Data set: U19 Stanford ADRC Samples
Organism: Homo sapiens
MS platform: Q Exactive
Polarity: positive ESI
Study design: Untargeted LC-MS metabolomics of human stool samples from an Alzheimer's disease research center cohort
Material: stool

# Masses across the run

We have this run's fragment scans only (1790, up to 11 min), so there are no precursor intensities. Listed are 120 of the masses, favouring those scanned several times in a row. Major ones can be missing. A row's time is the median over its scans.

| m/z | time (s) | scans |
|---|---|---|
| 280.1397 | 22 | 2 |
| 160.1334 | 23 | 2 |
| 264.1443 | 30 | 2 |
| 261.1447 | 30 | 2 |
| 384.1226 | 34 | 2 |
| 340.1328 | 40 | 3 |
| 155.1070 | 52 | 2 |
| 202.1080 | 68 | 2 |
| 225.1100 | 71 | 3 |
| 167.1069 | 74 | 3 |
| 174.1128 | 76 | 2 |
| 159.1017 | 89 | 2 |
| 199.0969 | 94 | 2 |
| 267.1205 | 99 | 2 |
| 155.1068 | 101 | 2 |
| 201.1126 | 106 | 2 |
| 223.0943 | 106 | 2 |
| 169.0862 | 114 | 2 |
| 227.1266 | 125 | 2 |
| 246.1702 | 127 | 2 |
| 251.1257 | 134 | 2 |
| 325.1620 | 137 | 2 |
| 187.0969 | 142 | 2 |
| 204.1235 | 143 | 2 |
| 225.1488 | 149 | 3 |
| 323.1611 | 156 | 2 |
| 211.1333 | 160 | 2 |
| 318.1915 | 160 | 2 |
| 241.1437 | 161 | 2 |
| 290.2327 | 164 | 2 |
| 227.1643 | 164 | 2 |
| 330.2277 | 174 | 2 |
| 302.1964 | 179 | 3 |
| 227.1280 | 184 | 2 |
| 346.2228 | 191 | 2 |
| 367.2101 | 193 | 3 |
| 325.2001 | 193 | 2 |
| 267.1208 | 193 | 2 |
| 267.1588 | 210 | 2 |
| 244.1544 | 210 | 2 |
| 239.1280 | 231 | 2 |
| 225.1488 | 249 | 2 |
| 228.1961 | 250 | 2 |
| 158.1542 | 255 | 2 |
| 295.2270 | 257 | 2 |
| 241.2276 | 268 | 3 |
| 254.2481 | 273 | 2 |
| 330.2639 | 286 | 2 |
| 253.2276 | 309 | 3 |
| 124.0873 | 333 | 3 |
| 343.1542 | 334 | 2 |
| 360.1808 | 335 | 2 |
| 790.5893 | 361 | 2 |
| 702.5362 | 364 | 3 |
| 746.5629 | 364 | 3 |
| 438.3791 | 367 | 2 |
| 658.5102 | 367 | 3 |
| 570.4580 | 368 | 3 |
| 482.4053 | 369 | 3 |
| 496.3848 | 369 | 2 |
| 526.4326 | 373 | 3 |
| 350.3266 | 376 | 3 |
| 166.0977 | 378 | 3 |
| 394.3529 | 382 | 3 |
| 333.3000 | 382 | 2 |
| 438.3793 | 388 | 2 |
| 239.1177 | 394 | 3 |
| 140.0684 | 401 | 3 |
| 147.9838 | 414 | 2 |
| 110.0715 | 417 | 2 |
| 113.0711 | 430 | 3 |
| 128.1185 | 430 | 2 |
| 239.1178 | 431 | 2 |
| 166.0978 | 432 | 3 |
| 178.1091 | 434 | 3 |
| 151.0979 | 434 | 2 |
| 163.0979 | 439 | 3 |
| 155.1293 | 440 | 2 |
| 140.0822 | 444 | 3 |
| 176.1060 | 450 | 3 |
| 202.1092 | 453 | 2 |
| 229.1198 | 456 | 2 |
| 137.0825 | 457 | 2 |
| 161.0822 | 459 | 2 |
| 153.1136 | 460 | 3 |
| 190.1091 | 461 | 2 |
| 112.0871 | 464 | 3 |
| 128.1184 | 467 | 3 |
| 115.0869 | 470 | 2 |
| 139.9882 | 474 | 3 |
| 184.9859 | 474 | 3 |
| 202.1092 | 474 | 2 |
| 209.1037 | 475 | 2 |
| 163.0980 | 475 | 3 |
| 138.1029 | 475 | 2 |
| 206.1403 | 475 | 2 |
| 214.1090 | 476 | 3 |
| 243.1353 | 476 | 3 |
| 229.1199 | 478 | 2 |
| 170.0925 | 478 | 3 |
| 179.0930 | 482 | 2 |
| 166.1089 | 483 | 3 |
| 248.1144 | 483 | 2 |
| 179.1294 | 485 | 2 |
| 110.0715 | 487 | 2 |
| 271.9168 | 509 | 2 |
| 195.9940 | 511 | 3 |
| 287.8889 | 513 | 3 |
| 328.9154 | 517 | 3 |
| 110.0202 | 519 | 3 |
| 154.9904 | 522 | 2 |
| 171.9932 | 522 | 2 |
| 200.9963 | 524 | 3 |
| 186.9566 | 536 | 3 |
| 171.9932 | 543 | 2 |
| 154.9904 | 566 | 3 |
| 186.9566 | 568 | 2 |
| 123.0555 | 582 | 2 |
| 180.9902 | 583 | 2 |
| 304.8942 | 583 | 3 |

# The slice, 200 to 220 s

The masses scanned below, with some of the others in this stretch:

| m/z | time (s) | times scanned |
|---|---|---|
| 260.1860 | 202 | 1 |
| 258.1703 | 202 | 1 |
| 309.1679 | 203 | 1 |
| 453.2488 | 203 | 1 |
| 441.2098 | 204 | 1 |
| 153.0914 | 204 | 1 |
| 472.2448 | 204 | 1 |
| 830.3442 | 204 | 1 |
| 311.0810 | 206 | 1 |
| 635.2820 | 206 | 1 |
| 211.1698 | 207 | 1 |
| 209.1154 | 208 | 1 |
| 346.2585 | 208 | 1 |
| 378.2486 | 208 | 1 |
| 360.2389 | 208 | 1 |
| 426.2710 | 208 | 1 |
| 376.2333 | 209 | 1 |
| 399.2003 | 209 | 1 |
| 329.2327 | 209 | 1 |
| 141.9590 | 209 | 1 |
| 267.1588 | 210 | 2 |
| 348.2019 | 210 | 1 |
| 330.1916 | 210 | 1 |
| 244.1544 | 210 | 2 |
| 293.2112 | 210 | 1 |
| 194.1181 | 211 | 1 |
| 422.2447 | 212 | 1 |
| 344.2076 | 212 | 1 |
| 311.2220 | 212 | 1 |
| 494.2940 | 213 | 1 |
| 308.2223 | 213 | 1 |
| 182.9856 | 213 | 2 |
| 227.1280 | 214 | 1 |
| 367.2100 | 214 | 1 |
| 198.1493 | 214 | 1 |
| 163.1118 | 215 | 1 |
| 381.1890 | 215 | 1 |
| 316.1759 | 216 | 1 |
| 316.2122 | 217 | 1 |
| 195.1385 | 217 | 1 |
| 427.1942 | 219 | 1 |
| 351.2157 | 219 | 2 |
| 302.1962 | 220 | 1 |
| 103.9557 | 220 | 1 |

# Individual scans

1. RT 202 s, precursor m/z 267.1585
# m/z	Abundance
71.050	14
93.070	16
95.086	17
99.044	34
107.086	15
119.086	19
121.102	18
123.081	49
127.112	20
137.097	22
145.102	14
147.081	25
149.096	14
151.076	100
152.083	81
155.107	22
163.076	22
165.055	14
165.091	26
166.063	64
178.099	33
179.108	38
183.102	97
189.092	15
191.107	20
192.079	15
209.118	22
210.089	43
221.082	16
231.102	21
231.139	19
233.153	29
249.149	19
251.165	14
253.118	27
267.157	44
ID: Ion formula C15H23O4+; adduct and structure open. Confidence 1.00.
Fragment ions:
  267.157 C15H23O4+ precursor
  249.149 C15H21O3+ loss of H2O
  231.139 C15H19O2+ loss of 2 H2O
  210.089 C11H14O4+•
  209.118 C12H17O3+ loss of C3H6O
  192.079 C11H12O3+•
  191.107 C12H15O2+ loss of C3H8O2
  189.092 C12H13O2+
  183.102 C10H15O3+ loss of C5H8O
  179.108 C11H15O2+ loss of C4H8O2
  178.099 C11H14O2+•
  166.063 C9H10O3+•
  165.091 C10H13O2+
  165.055 C9H9O3+
  163.076 C10H11O2+
  155.107 C9H15O2+
  152.083 C9H12O2+•
  151.076 C9H11O2+
  149.096 C10H13O+
  147.081 C10H11O+
  145.102 C11H13+
  137.097 C9H13O+
  127.112 C8H15O+
  123.081 C8H11O+
  121.102 C9H13+
  119.086 C9H11+
  107.086 C8H11+
  99.044 C5H7O2+
  95.086 C7H11+
  93.070 C7H9+
  71.050 C4H7O+

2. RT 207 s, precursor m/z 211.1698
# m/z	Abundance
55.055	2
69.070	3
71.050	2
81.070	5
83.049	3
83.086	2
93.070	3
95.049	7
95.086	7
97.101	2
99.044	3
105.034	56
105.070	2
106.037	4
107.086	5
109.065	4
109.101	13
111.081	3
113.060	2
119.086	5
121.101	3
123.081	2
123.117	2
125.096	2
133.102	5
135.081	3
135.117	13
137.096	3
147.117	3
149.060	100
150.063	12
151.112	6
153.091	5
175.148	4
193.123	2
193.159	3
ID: Ion C13H23O2+, likely [M+H]+ of C13H22O2; structure open. Some main peaks are unassigned, so the spectrum may be mixed.

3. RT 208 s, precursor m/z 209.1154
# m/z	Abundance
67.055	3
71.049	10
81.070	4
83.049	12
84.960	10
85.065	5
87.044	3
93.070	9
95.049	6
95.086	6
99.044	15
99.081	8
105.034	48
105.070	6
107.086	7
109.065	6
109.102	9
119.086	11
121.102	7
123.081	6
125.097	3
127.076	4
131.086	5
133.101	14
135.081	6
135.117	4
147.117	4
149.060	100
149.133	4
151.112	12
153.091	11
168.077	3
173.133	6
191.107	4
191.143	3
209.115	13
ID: Ion formula probably C10H18NaO3+. This spectrum alone may not be enough to confirm it.

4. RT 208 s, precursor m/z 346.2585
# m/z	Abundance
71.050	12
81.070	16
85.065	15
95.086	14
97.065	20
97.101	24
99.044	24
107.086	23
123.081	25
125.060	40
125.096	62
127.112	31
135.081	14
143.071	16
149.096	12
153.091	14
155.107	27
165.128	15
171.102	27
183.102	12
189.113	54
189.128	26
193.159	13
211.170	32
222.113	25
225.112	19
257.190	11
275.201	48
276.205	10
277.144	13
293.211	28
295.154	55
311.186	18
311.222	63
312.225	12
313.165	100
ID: Ion C18H36NO5+, likely [M+NH4]+ of C18H32O5; structure open. Confidence 0.74.
Fragment ions:
  311.222 C18H31O4+ loss of H2O + NH3
  293.211 C18H29O3+ loss of 2 H2O + NH3
  275.201 C18H27O2+
  257.190 C18H25O+
  211.170 C13H23O2+
  189.128 C13H17O+
  189.113 C9H17O4+
  183.102 C10H15O3+
  171.102 C9H15O3+
  165.128 C11H17O+
  155.107 C9H15O2+
  153.091 C9H13O2+
  149.096 C10H13O+
  143.071 C7H11O3+
  135.081 C9H11O+
  127.112 C8H15O+
  125.096 C8H13O+
  125.060 C7H9O2+
  123.081 C8H11O+
  107.086 C8H11+
  99.044 C5H7O2+
  97.101 C7H13+
  97.065 C6H9O+
  95.086 C7H11+
  85.065 C5H9O+
  81.070 C6H9+
  71.050 C4H7O+

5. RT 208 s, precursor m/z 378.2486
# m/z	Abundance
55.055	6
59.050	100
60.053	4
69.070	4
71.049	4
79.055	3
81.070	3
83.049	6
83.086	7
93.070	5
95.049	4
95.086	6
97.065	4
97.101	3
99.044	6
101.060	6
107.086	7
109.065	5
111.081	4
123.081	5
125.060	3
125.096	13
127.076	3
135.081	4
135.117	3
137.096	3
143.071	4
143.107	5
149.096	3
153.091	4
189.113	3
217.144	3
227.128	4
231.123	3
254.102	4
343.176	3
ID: Ion C18H36NO7+, likely [M+NH4]+ of C18H32O7; structure open. Confidence 0.85.
Fragment ions:
  153.091 C9H13O2+
  143.107 C8H15O2+
  143.071 C7H11O3+
  125.096 C8H13O+
  123.081 C8H11O+
  109.065 C7H9O+
  107.086 C8H11+
  101.060 C5H9O2+
  99.044 C5H7O2+
  95.086 C7H11+
  95.049 C6H7O+
  93.070 C7H9+
  83.086 C6H11+
  83.049 C5H7O+
  69.070 C5H9+
  59.050 C3H7O+
  55.055 C4H7+

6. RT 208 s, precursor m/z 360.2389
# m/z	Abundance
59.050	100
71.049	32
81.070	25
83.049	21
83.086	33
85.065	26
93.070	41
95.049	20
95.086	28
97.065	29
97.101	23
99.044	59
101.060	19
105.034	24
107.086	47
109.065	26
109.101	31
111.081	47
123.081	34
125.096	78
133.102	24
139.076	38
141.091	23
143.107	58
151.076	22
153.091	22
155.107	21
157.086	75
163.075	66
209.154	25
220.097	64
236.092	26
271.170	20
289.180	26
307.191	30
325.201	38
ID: Ion C18H34NO6+, likely [M+NH4]+ of C18H30O6; structure open. Confidence 0.95.
Fragment ions:
  325.201 C18H29O5+ loss of H2O + NH3
  307.191 C18H27O4+ loss of 2 H2O + NH3
  289.180 C18H25O3+
  271.170 C18H23O2+
  209.154 C13H21O2+
  163.075 C10H11O2+
  157.086 C8H13O3+
  155.107 C9H15O2+
  153.091 C9H13O2+
  151.076 C9H11O2+
  143.107 C8H15O2+
  141.091 C8H13O2+
  139.076 C8H11O2+
  133.102 C10H13+
  125.096 C8H13O+
  123.081 C8H11O+
  111.081 C7H11O+
  109.101 C8H13+
  109.065 C7H9O+
  107.086 C8H11+
  105.034 C7H5O+
  101.060 C5H9O2+
  99.044 C5H7O2+
  97.101 C7H13+
  97.065 C6H9O+
  95.086 C7H11+
  95.049 C6H7O+
  93.070 C7H9+
  85.065 C5H9O+
  83.086 C6H11+
  83.049 C5H7O+
  81.070 C6H9+
  71.049 C4H7O+
  59.050 C3H7O+

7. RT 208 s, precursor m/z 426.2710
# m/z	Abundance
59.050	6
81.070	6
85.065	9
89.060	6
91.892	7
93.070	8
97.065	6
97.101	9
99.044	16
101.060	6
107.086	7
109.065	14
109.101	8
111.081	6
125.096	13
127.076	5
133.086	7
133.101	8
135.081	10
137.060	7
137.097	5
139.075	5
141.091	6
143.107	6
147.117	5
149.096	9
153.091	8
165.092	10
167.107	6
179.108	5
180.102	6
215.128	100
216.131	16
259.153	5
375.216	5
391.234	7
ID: Ion formula probably C19H40NO9+. Confidence 0.77.
Fragment ions:
  391.234 C19H35O8+ loss of H2O + NH3
  215.128 C11H19O4+
  180.102 C10H14NO2+
  179.108 C11H15O2+
  167.107 C10H15O2+
  165.092 C10H13O2+
  153.091 C9H13O2+
  149.096 C10H13O+
  147.117 C11H15+
  143.107 C8H15O2+
  141.091 C8H13O2+
  139.075 C8H11O2+
  137.097 C9H13O+
  137.060 C8H9O2+
  135.081 C9H11O+
  133.101 C10H13+
  133.086 C6H13O3+
  127.076 C7H11O2+
  125.096 C8H13O+
  111.081 C7H11O+
  109.101 C8H13+
  109.065 C7H9O+
  107.086 C8H11+
  101.060 C5H9O2+
  99.044 C5H7O2+
  97.101 C7H13+
  97.065 C6H9O+
  93.070 C7H9+
  89.060 C4H9O2+
  85.065 C5H9O+
  81.070 C6H9+
  59.050 C3H7O+

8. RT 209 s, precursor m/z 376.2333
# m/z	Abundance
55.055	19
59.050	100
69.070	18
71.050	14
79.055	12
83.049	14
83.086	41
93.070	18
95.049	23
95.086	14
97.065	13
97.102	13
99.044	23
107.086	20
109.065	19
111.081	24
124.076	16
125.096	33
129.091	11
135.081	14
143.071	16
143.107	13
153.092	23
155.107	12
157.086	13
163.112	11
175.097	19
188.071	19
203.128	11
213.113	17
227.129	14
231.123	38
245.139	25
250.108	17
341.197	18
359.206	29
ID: Ion C18H34NO7+, likely [M+NH4]+ of C18H30O7; structure open. Confidence 0.95.
Fragment ions:
  359.206 C18H31O7+ loss of NH3
  341.197 C18H29O6+ loss of H2O + NH3
  245.139 C12H21O5+
  231.123 C11H19O5+
  227.129 C12H19O4+
  213.113 C11H17O4+
  203.128 C10H19O4+
  188.071 C11H10NO2+
  175.097 C8H15O4+
  163.112 C11H15O+
  157.086 C8H13O3+
  155.107 C9H15O2+
  153.092 C9H13O2+
  143.107 C8H15O2+
  143.071 C7H11O3+
  135.081 C9H11O+
  129.091 C7H13O2+
  125.096 C8H13O+
  111.081 C7H11O+
  109.065 C7H9O+
  107.086 C8H11+
  99.044 C5H7O2+
  97.102 C7H13+
  97.065 C6H9O+
  95.086 C7H11+
  95.049 C6H7O+
  93.070 C7H9+
  83.086 C6H11+
  83.049 C5H7O+
  79.055 C6H7+
  71.050 C4H7O+
  69.070 C5H9+
  59.050 C3H7O+
  55.055 C4H7+

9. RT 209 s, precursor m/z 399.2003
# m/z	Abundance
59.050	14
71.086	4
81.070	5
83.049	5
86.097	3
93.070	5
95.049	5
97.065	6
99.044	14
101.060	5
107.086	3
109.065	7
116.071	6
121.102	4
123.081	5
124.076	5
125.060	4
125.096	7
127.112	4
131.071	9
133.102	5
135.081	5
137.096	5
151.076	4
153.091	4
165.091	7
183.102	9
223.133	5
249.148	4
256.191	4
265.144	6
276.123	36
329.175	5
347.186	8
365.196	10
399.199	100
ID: Small ions: 153.091 C9H13O2+, 137.096 C9H13O+, 135.081 C9H11O+, 133.102 C10H13+, 131.071 C6H11O3+, 127.112 C8H15O+, 125.096 C8H13O+, 125.060 C7H9O2+, 124.076 C7H10NO+, 123.081 C8H11O+, 121.102 C9H13+, 116.071 C5H10NO2+, 109.065 C7H9O+, 107.086 C8H11+, 101.060 C5H9O2+, 99.044 C5H7O2+, 97.065 C6H9O+, 95.049 C6H7O+, 93.070 C7H9+, 86.097 C5H12N+, 83.049 C5H7O+, 81.070 C6H9+, 71.086 C5H11+, 59.050 C3H7O+.

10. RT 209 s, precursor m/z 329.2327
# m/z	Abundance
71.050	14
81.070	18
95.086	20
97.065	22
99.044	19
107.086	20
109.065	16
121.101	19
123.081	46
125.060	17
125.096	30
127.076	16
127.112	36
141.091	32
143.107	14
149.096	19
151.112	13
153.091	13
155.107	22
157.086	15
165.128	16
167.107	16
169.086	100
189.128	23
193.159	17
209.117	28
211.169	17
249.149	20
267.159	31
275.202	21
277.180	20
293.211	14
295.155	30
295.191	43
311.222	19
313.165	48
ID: Appears at about the same time as scan 4, and together they fit one molecule, C18H32O5, as [M+NH4]+ there and [M+H]+ here. So this ion is probably C18H33O5+.
Fragment ions:
  311.222 C18H31O4+ loss of H2O
  295.191 C17H27O4+
  293.211 C18H29O3+ loss of 2 H2O
  277.180 C17H25O3+
  275.202 C18H27O2+ loss of 3 H2O
  267.159 C15H23O4+
  249.149 C15H21O3+
  211.169 C13H23O2+
  193.159 C13H21O+
  169.086 C9H13O3+
  167.107 C10H15O2+
  165.128 C11H17O+
  157.086 C8H13O3+
  155.107 C9H15O2+
  153.091 C9H13O2+
  151.112 C10H15O+
  149.096 C10H13O+
  143.107 C8H15O2+
  141.091 C8H13O2+
  127.112 C8H15O+
  127.076 C7H11O2+
  125.096 C8H13O+
  125.060 C7H9O2+
  123.081 C8H11O+
  121.101 C9H13+
  109.065 C7H9O+
  107.086 C8H11+
  99.044 C5H7O2+
  97.065 C6H9O+
  95.086 C7H11+
  81.070 C6H9+
  71.050 C4H7O+

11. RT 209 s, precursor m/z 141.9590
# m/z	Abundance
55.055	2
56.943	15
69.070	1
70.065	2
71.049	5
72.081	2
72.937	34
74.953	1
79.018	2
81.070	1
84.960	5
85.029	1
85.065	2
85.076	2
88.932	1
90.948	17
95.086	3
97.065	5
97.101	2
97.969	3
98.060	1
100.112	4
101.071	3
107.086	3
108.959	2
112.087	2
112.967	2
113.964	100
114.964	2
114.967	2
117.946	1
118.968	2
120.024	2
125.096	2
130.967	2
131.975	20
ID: Reads as inorganic or metal-containing ion. Confidence 0.80.

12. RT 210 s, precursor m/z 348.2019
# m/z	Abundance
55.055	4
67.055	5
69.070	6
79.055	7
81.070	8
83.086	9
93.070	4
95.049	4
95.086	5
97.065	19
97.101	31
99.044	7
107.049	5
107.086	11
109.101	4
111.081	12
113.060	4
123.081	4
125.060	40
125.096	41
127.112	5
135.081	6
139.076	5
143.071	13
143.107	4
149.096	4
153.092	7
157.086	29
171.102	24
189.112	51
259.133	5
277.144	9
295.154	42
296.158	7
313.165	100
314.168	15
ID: Ion formula probably C16H30NO7+.
Fragment ions:
  313.165 C16H25O6+ loss of H2O + NH3
  295.154 C16H23O5+ loss of 2 H2O + NH3
  277.144 C16H21O4+
  259.133 C16H19O3+
  189.112 C9H17O4+
  171.102 C9H15O3+
  157.086 C8H13O3+
  153.092 C9H13O2+
  149.096 C10H13O+
  143.107 C8H15O2+
  143.071 C7H11O3+
  139.076 C8H11O2+
  135.081 C9H11O+
  127.112 C8H15O+
  125.096 C8H13O+
  125.060 C7H9O2+
  113.060 C6H9O2+
  111.081 C7H11O+
  107.086 C8H11+
  107.049 C7H7O+
  99.044 C5H7O2+
  97.101 C7H13+
  97.065 C6H9O+
  95.086 C7H11+
  95.049 C6H7O+
  93.070 C7H9+
  83.086 C6H11+
  81.070 C6H9+
  79.055 C6H7+
  69.070 C5H9+
  67.055 C5H7+
  55.055 C4H7+

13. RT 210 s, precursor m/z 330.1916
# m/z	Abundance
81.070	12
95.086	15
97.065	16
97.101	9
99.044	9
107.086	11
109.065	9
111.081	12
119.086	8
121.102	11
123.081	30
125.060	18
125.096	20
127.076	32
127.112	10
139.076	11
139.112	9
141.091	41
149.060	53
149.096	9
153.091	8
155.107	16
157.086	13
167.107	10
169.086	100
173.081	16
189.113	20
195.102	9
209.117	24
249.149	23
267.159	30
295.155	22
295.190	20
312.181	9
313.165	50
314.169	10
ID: Ion formula C16H28NO6+; adduct and structure open. Confidence 0.99.
Fragment ions:
  313.165 C16H25O6+ loss of NH3
  312.181 C16H26NO5+ loss of H2O
  295.155 C16H23O5+ loss of H2O + NH3
  267.159 C15H23O4+ loss of CH5NO2
  249.149 C15H21O3+
  209.117 C12H17O3+
  195.102 C11H15O3+
  189.113 C9H17O4+
  173.081 C8H13O4+
  169.086 C9H13O3+
  167.107 C10H15O2+
  157.086 C8H13O3+
  155.107 C9H15O2+
  153.091 C9H13O2+
  149.096 C10H13O+
  149.060 C9H9O2+
  141.091 C8H13O2+
  139.112 C9H15O+
  139.076 C8H11O2+
  127.112 C8H15O+
  127.076 C7H11O2+
  125.096 C8H13O+
  125.060 C7H9O2+
  123.081 C8H11O+
  121.102 C9H13+
  119.086 C9H11+
  111.081 C7H11O+
  109.065 C7H9O+
  107.086 C8H11+
  99.044 C5H7O2+
  97.101 C7H13+
  97.065 C6H9O+
  95.086 C7H11+
  81.070 C6H9+

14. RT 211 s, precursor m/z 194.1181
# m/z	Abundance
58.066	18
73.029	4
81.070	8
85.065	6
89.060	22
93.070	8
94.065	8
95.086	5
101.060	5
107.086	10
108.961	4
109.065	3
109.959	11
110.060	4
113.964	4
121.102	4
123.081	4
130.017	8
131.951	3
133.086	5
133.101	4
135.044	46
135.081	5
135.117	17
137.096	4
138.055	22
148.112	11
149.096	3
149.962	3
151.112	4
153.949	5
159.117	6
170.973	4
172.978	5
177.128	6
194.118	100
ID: Ion C11H16NO2+, likely [M+H]+ of C11H15NO2; structure open. Confidence 0.85.
Fragment ions:
  194.118 C11H16NO2+ precursor
  151.112 C10H15O+ loss of HNCO
  149.096 C10H13O+ loss of CH3NO
  148.112 C10H14N+ loss of CH2O2
  138.055 C7H8NO2+ loss of C4H8
  137.096 C9H13O+ loss of C2H3NO
  135.117 C10H15+ loss of CHNO2
  135.081 C9H11O+ loss of C2H5NO
  135.044 C8H7O2+ loss of C3H9N
  133.101 C10H13+ loss of CH3NO2
  123.081 C8H11O+ loss of C3H5NO
  121.102 C9H13+ loss of C2H3NO2
  110.060 C6H8NO+ loss of C5H8O
  109.065 C7H9O+ loss of C4H7NO
  107.086 C8H11+ loss of C3H5NO2
  101.060 C5H9O2+ loss of C6H7N
  95.086 C7H11+ loss of C4H5NO2
  94.065 C6H8N+
  93.070 C7H9+
  85.065 C5H9O+
  81.070 C6H9+
  73.029 C3H5O2+
  58.066 C3H8N+
Ranked candidates for C11H15NO2 [M+H]+:
  0.12 4-(Butylamino)benzoic acid, CCCCNc1ccc(C(=O)O)cc1
  0.88 other

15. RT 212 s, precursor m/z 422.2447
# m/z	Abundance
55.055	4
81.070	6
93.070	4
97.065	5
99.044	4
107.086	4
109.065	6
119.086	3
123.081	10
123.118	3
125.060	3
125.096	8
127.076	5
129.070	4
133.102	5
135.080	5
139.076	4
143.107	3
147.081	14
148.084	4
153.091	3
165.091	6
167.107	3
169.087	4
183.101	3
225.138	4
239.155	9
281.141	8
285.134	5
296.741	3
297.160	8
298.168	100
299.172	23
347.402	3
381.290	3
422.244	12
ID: Tentative formulas, best first: C25H32N3O3+, score 0.76. If right, neutral C25H31N3O3, [M+H]+. If C25H32N3O3+: fragments: 297.160 C18H21N2O2+, 239.155 C16H19N2+, 225.138 C15H17N2+, 165.091 C10H13O2+, 147.081 C10H11O+, 139.076 C8H11O2+, 135.080 C9H11O+, 133.102 C10H13+, 127.076 C7H11O2+, 125.096 C8H13O+, 123.081 C8H11O+, 109.065 C7H9O+, 107.086 C8H11+, 97.065 C6H9O+, 93.070 C7H9+, 81.070 C6H9+.

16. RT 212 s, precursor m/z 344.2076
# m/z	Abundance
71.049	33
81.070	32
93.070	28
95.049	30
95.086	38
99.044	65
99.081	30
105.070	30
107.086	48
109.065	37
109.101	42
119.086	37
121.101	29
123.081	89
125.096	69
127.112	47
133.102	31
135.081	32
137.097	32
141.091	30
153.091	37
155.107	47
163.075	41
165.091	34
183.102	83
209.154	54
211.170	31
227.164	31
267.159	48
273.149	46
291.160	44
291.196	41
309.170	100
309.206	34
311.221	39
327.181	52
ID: Ion C17H30NO6+, likely [M+NH4]+ of C17H26O6; structure open. Confidence 0.90.
Fragment ions:
  327.181 C17H27O6+ loss of NH3
  309.170 C17H25O5+ loss of H2O + NH3
  291.160 C17H23O4+ loss of 2 H2O + NH3
  273.149 C17H21O3+
  267.159 C15H23O4+ loss of C2H7NO2
  227.164 C13H23O3+
  211.170 C13H23O2+
  209.154 C13H21O2+
  183.102 C10H15O3+
  165.091 C10H13O2+
  163.075 C10H11O2+
  155.107 C9H15O2+
  153.091 C9H13O2+
  141.091 C8H13O2+
  137.097 C9H13O+
  135.081 C9H11O+
  133.102 C10H13+
  127.112 C8H15O+
  125.096 C8H13O+
  123.081 C8H11O+
  121.101 C9H13+
  119.086 C9H11+
  109.101 C8H13+
  109.065 C7H9O+
  107.086 C8H11+
  105.070 C8H9+
  99.081 C6H11O+
  99.044 C5H7O2+
  95.086 C7H11+
  95.049 C6H7O+
  93.070 C7H9+
  81.070 C6H9+
  71.049 C4H7O+

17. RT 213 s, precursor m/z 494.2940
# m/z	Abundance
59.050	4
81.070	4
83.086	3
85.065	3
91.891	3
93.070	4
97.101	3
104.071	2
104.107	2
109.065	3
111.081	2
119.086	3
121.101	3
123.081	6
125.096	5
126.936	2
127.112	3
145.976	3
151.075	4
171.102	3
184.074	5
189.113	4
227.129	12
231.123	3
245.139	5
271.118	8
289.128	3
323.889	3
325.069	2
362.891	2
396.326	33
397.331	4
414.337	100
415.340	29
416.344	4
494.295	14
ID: Ion C27H44NO5S+, likely [M+H]+ of C27H43NO5S; structure open. Confidence 0.77.
Fragment ions:
  494.295 C27H44NO5S+ precursor
  414.337 C27H44NO2+ loss of SO3
  396.326 C27H42NO+ loss of H2O4S
  245.139 C12H21O5+
  227.129 C12H19O4+
  151.075 C9H11O2+
  125.096 C8H13O+
  123.081 C8H11O+
  81.070 C6H9+

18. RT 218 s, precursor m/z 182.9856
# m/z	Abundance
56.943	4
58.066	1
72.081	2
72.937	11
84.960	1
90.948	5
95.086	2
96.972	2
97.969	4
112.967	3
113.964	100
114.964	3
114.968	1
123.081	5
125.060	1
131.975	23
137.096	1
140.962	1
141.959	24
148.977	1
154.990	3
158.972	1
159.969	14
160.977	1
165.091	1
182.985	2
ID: Reads as inorganic or metal-containing ion. Confidence 0.80.

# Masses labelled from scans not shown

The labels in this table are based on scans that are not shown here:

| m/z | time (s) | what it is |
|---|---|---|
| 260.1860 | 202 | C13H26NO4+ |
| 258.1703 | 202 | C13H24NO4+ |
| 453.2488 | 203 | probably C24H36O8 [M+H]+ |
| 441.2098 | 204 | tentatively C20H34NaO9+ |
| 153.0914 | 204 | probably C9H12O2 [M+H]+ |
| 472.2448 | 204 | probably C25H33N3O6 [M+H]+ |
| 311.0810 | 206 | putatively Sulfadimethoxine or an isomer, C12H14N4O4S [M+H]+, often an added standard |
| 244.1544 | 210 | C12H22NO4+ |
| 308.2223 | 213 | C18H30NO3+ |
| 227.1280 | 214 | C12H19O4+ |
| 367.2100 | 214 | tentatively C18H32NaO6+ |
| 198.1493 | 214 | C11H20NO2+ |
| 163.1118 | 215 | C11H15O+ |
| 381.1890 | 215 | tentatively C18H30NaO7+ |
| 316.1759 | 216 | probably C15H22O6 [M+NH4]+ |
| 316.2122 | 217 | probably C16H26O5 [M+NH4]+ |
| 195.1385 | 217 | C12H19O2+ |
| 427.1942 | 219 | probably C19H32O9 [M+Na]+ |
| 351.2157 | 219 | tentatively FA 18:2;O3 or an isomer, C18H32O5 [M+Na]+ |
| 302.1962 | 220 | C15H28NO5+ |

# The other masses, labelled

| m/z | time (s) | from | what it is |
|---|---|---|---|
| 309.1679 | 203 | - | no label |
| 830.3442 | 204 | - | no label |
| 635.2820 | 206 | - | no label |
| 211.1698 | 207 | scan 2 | probably C13H22O2 [M+H]+ (the spectrum may be mixed) |
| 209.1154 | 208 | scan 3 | tentatively C10H18NaO3+ |
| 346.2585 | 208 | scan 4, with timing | probably [M+NH4]+ of the molecule that gives 329.2327 (C18H32O5) |
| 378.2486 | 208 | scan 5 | probably C18H32O7 [M+NH4]+ |
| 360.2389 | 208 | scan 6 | probably C18H30O6 [M+NH4]+ |
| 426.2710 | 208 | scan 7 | tentatively C19H40NO9+ |
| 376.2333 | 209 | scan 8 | probably C18H30O7 [M+NH4]+ |
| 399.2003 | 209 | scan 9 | no label |
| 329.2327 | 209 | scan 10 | probably C18H32O5 [M+H]+ |
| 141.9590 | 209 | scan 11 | probably an inorganic or metal-containing ion |
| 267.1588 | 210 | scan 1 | C15H23O4+ |
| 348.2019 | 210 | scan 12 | tentatively C16H30NO7+ |
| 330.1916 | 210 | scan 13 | C16H28NO6+ |
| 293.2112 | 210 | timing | probably [M+H-2H2O]+ of the molecule that gives 329.2327 (C18H32O5) |
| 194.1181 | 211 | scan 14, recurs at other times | probably C11H15NO2 [M+H]+ (perhaps background, or a peak's tail) |
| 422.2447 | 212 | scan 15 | no label |
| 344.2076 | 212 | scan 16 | probably C17H26O6 [M+NH4]+ |
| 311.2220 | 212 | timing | probably [M+H-H2O]+ of the molecule that gives 329.2327 (C18H32O5) |
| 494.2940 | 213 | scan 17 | probably C27H43NO5S [M+H]+ |
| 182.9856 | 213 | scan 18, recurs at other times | probably an inorganic or metal-containing ion (perhaps background, or a peak's tail) |
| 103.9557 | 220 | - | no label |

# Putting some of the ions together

- At 209 s, 4 masses probably come from one molecule, C18H32O5: 329.2327 [M+H]+, 346.2585 [M+NH4]+, 311.2220 [M+H-H2O]+ and 293.2112 [M+H-2H2O]+.